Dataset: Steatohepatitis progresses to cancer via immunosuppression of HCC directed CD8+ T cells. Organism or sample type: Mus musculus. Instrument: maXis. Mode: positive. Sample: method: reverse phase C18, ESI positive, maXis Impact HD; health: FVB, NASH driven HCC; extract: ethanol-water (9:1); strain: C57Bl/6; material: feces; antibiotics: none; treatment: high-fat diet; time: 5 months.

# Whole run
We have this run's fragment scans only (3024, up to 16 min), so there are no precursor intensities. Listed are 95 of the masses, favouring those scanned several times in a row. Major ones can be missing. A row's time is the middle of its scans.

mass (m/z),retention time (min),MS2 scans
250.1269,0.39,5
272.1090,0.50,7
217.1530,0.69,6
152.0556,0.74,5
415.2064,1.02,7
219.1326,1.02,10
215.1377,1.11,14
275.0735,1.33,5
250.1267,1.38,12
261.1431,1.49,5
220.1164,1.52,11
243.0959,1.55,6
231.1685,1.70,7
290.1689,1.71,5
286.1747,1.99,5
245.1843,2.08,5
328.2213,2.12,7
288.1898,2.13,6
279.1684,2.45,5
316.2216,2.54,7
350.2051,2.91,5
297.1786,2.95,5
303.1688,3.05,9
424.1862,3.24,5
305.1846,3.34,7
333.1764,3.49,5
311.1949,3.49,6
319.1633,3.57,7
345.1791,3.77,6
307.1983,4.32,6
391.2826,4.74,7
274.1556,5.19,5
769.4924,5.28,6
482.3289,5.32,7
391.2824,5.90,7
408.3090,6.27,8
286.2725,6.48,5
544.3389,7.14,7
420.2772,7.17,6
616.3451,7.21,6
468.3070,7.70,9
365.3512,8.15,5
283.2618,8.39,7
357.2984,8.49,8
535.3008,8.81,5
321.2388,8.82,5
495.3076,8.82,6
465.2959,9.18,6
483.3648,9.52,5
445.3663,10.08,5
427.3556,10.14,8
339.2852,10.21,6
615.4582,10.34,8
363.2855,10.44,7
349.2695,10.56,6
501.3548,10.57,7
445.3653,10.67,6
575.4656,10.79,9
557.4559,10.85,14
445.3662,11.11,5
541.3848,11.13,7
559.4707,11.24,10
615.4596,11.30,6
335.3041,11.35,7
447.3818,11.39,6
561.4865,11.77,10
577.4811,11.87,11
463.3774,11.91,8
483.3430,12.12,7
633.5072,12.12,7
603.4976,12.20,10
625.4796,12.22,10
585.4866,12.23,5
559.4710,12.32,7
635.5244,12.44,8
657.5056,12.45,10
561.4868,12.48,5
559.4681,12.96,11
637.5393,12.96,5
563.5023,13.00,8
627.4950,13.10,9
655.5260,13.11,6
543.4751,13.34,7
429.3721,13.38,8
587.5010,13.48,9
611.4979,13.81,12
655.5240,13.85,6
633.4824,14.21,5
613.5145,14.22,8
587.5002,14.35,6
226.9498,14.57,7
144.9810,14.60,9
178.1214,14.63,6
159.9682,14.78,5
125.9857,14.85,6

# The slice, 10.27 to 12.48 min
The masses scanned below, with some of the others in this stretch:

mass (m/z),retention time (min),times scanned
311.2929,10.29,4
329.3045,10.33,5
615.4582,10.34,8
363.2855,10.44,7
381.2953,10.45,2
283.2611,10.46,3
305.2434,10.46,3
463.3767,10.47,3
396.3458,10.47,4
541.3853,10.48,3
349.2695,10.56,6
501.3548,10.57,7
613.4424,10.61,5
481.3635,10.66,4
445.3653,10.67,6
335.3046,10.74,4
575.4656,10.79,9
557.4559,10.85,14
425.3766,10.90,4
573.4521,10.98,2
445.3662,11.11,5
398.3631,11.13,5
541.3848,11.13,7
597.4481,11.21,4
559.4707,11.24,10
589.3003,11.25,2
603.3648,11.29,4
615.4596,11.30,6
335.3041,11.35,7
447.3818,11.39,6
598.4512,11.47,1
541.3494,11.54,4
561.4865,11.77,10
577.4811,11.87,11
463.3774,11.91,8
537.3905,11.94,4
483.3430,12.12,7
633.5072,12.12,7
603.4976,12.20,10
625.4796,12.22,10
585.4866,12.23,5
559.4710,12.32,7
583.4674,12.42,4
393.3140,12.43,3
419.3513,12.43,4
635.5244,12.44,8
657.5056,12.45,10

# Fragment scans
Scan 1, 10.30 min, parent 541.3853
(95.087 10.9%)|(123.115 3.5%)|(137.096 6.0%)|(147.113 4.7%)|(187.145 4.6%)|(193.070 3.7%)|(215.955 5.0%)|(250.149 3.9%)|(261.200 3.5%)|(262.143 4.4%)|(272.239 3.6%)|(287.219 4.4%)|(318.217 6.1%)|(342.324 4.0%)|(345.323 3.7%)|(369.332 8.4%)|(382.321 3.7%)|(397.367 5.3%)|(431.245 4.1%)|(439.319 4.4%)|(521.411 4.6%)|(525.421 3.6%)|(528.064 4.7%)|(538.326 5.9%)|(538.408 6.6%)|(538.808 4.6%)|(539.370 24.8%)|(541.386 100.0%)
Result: Small ions: 137.096 C9H13O+.

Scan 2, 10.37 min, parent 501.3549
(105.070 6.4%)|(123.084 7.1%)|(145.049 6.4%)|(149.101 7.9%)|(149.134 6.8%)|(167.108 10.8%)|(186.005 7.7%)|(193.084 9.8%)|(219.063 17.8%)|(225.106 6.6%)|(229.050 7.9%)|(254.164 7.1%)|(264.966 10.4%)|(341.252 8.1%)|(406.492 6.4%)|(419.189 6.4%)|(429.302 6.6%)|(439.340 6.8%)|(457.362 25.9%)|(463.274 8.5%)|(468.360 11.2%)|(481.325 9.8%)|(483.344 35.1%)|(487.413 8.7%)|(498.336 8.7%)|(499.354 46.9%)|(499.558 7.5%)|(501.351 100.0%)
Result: Tentative composition C31H49O5+. A better scan would help confirm this.

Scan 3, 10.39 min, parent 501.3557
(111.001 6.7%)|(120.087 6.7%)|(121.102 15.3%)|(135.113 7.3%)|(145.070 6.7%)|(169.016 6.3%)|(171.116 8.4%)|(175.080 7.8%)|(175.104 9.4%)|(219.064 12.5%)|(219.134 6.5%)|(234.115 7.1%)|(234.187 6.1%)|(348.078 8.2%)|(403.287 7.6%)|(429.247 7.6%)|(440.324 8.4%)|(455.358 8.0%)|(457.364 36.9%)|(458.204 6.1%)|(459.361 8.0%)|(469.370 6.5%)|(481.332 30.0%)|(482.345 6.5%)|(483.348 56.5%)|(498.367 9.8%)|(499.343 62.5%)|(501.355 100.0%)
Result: Tentative composition C31H49O5+. A better scan would help confirm this.

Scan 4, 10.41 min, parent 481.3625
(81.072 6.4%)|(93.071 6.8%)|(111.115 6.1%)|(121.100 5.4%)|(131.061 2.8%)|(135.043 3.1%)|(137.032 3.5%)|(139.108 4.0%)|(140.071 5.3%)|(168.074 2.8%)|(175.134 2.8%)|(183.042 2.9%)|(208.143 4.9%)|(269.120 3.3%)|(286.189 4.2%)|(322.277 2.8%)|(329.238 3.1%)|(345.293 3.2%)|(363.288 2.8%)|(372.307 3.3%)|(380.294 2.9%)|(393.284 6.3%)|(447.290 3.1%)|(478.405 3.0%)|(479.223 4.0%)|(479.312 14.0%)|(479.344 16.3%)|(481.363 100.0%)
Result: Small ions: 111.115 C8H15+, 93.071 C7H9+.

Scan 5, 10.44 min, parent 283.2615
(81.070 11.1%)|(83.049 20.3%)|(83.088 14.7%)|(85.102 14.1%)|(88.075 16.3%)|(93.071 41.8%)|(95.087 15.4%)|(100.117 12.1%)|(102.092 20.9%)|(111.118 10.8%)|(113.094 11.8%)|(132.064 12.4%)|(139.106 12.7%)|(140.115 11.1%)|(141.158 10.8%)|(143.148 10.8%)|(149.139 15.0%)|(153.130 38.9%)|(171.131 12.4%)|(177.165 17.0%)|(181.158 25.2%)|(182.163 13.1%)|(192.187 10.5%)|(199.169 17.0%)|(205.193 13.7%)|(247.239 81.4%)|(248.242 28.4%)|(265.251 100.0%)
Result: The ion is C18H35O2+.

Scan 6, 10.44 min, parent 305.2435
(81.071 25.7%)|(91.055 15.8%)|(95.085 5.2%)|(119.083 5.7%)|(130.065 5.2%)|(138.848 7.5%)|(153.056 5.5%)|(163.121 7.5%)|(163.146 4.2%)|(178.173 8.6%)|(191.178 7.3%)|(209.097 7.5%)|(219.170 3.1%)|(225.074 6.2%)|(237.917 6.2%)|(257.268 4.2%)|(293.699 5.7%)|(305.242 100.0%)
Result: Small ions: 95.085 C7H11+.

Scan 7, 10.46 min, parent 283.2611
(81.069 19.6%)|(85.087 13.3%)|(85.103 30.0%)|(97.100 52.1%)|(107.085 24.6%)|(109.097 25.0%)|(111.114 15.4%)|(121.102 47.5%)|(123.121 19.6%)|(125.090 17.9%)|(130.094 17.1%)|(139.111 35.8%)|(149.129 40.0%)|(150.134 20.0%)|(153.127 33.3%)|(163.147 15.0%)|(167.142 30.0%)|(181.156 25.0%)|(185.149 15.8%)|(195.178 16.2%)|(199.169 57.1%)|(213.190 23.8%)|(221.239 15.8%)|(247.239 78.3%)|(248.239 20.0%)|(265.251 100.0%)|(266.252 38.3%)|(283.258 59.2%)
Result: Precursor loses H2O to 265.251, 2 H2O to 247.239. Small ions: 97.100 C7H13+.

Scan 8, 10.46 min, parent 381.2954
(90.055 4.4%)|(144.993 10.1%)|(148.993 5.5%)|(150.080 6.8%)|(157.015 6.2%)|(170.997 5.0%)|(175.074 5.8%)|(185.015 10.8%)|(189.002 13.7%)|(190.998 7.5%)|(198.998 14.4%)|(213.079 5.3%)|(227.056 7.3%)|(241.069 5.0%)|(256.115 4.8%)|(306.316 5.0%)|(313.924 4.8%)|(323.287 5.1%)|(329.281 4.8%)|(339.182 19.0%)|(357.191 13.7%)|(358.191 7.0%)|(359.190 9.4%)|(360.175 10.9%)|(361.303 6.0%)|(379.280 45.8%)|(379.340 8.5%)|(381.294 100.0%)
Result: Tentative composition C21H42NaO4+. A better scan would help confirm this.

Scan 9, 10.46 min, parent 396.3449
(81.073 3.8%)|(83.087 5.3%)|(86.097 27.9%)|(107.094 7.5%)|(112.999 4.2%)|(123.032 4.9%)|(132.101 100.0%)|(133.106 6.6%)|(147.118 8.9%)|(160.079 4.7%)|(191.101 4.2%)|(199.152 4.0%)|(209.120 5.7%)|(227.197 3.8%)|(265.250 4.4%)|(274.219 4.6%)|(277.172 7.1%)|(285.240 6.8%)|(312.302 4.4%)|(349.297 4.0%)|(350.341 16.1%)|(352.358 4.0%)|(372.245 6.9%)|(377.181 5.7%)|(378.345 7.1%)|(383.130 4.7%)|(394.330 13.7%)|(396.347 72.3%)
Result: C24H46NO3+; most likely C24H45NO3 as [M+H]+. No structure assigned. Confidence 0.89. Likely class: Carboxylic acids and derivatives.
Assigned peaks: 396.347 = C24H46NO3+ precursor; 352.358 = C23H46NO+ loss of CO2; 350.341 = C23H44NO+ loss of CH2O2; 285.240 = C17H33O3+; 265.250 = C18H33O+; 147.118 = C11H15+; 132.101 = C6H14NO2+; 86.097 = C5H12N+

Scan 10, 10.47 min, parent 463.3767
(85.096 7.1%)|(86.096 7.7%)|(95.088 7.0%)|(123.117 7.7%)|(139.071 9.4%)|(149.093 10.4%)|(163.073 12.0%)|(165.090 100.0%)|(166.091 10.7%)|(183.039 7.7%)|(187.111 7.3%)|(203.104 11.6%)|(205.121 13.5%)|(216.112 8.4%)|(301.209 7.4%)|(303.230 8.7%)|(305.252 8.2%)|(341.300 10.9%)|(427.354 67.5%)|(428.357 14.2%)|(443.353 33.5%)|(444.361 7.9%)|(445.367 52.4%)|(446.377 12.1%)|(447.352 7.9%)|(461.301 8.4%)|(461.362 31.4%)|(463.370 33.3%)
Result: Tentative composition C29H51O4+. Confidence 0.87.
Assigned peaks: 445.367 = C29H49O3+ loss of H2O; 427.354 = C29H47O2+ loss of 2 H2O; 303.230 = C20H31O2+; 205.121 = C13H17O2+; 203.104 = C13H15O2+; 187.111 = C13H15O+; 165.090 = C10H13O2+; 123.117 = C9H15+

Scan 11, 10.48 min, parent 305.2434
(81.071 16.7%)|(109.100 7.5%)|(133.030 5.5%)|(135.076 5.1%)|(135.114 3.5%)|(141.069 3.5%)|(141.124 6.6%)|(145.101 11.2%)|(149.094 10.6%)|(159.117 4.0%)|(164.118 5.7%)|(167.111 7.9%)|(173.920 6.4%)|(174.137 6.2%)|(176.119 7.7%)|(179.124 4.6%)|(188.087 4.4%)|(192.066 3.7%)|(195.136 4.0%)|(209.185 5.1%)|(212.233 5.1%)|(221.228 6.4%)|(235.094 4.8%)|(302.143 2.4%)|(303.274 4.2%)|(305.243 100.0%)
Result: Tentative composition C20H33O2+. A better scan would help confirm this.

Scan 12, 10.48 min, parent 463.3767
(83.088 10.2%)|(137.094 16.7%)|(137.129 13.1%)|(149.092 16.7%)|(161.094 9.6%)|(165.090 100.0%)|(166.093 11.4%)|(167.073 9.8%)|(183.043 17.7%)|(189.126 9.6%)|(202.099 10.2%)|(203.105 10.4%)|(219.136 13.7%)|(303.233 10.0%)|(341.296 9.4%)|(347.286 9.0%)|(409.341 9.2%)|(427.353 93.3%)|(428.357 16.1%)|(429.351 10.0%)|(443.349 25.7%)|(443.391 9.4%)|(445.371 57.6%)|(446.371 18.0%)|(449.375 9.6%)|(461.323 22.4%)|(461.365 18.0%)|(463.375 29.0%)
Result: Tentative composition C29H51O4+.

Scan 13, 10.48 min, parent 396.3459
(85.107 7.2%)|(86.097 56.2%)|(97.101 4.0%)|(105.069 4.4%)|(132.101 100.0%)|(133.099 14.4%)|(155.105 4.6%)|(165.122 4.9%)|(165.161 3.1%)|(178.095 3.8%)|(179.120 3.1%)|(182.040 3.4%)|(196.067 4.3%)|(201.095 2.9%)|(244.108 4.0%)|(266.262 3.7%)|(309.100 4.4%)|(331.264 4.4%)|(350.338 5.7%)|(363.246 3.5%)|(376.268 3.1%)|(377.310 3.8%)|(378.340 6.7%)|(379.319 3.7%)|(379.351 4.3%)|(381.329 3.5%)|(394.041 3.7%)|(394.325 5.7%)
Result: A weak lead: FA 18:1 amide of leucine, C24H45NO3, [M+H]+. A better scan would help confirm this. Confidence 0.54.
Assigned peaks: 350.338 = C23H44NO+ loss of CH2O2; 155.105 = C9H15O2+; 132.101 = C6H14NO2+; 105.069 = C8H9+; 86.097 = C5H12N+

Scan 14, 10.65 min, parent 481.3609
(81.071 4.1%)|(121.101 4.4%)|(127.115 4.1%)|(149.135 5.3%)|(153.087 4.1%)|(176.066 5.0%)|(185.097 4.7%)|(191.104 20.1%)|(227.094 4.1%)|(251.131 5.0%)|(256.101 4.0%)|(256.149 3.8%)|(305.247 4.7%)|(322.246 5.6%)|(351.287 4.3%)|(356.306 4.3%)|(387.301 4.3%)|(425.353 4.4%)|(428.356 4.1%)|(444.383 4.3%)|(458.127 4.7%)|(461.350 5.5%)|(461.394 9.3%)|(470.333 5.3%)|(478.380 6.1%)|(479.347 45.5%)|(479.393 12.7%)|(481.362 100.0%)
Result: Small ions: 121.101 C9H13+. Ranked ion formulas (unconfirmed): C27H49N2O5+ 0.10.

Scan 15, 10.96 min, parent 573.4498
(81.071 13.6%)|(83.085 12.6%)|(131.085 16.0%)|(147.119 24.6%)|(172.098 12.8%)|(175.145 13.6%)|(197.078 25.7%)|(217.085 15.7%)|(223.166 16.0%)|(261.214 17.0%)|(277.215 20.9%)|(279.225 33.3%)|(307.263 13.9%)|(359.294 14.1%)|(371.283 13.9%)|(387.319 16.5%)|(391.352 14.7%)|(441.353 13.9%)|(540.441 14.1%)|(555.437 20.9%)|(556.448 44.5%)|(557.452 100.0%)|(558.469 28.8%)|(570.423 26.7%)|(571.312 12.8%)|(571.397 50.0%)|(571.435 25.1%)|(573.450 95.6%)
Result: Tentative composition C36H61O5+.

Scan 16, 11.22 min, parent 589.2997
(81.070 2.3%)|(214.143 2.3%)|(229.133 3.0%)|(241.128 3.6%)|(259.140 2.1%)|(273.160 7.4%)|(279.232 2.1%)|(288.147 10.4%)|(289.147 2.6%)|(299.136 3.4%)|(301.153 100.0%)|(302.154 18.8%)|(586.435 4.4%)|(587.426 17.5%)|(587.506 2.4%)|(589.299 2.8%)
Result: C33H41N4O6+; most likely C33H40N4O6 as [M+H]+. No structure assigned. Confidence 0.74.
Structure candidates for C33H40N4O6 [M+H]+, most likely first: 25% CCC1=C(C)C(=Cc2[nH]c(Cc3[nH]c(C=C4NC(=O)C(CC)=C4C)c(C)c3CCC(=O)O)c(CCC(=O)O)c2C)NC1=O; 20% CCC1=C(C)C(=Cc2[nH]c(Cc3[nH]c(C=C4NC(=O)C(C)=C4CC)c(C)c3CCC(=O)O)c(CCC(=O)O)c2C)NC1=O; 6% CCC1=C(C)C(=O)N=C1Cc1[nH]c(Cc2[nH]c(CC3=NC(=O)C(C)=C3CC)c(C)c2CCC(=O)O)c(CCC(=O)O)c1C; 4% CCC1=C(C)C(=O)NC1=Cc1[nH]c(Cc2[nH]c(CC3=NC(=O)C(C)=C3CC)c(CCC(=O)O)c2C)c(C)c1CCC(=O)O; 45% something else
Assigned peaks: 589.299 = C33H41N4O6+ precursor; 301.153 = C17H21N2O3+; 288.147 = C19H18N3+

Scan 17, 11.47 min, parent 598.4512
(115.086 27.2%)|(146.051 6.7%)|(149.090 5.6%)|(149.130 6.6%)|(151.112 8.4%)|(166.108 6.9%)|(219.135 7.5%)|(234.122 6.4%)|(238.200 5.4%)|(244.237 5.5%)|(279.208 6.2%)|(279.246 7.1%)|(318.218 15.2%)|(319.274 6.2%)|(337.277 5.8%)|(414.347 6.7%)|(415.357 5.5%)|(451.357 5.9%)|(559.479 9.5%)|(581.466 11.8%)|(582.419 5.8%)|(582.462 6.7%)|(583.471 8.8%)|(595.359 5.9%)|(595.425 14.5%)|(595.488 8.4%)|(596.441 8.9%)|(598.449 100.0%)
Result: Small ions: 115.086 C5H11N2O+.

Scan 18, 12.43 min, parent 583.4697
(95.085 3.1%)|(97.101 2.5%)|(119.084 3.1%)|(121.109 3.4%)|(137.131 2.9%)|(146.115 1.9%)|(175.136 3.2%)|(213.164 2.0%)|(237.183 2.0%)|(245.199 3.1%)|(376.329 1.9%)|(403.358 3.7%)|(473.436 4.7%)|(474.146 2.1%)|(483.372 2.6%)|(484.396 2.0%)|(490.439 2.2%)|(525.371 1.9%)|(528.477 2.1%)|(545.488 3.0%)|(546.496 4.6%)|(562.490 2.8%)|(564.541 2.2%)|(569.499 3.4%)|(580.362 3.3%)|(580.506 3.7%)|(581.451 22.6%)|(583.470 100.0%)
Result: Tentative composition C36H64NaO4+. This ion alone may not settle the call.

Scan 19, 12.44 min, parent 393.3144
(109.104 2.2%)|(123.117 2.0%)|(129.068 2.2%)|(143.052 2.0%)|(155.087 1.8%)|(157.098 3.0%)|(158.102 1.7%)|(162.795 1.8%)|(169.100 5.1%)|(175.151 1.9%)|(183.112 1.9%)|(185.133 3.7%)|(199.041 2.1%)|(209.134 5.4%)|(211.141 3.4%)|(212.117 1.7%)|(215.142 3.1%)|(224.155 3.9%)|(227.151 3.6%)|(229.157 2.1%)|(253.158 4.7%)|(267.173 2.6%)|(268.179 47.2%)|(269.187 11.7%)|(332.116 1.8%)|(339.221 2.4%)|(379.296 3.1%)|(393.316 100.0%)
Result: Tentative composition C28H41O+. A better scan would help confirm this. Confidence 0.72.
Structure candidates for C28H40O [M+H]+, most likely first: 29% Ergosta-4,6,8(14),22-tetraen-3-one, CC(C)C(C)C=CC(C)C1CCC2=C3C=CC4=CC(=O)CCC4(C)C3CCC21C; 71% something else
Assigned peaks: 393.316 = C28H41O+ precursor; 379.296 = C27H39O+ loss of CH2; 269.187 = C19H25O+; 267.173 = C19H23O+; 253.158 = C18H21O+; 229.157 = C16H21O+; 215.142 = C15H19O+; 185.133 = C14H17+; 169.100 = C13H13+; 123.117 = C9H15+

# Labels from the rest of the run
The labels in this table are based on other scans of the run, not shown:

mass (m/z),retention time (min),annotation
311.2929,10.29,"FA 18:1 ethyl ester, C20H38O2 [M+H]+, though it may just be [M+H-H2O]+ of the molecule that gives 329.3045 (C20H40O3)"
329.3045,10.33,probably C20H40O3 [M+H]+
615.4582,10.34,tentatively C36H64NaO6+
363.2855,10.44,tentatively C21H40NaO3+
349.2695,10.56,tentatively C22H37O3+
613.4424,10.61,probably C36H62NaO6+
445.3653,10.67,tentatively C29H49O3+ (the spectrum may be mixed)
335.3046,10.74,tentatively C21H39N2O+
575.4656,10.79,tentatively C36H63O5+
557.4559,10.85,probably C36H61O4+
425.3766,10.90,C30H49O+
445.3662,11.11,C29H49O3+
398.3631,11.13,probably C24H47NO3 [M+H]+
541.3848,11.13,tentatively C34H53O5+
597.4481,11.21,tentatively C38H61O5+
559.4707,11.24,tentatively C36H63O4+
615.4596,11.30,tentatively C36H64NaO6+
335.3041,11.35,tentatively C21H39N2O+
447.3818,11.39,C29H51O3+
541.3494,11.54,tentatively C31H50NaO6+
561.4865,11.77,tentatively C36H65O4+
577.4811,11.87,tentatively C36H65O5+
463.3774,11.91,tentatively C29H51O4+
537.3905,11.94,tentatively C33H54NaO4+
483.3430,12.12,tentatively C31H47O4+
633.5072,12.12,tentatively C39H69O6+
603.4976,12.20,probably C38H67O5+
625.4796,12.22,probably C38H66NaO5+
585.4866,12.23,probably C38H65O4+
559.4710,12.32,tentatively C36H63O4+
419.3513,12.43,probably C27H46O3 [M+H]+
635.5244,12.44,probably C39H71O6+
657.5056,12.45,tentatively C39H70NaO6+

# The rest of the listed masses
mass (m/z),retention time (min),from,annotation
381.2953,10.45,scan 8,tentatively C21H42NaO4+
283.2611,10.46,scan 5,probably C18H35O2+
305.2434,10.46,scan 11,tentatively C20H33O2+
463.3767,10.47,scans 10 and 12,tentatively C29H51O4+
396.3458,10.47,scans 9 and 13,"tentatively FA 18:1 amide of leucine, C24H45NO3 [M+H]+"
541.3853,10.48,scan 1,unknown
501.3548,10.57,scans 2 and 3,tentatively C31H49O5+
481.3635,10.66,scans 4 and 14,unknown
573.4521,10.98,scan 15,tentatively C36H61O5+
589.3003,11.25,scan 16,probably C33H40N4O6 [M+H]+
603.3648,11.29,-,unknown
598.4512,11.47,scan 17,unknown
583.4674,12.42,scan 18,tentatively C36H64NaO4+
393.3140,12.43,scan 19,tentatively C28H41O+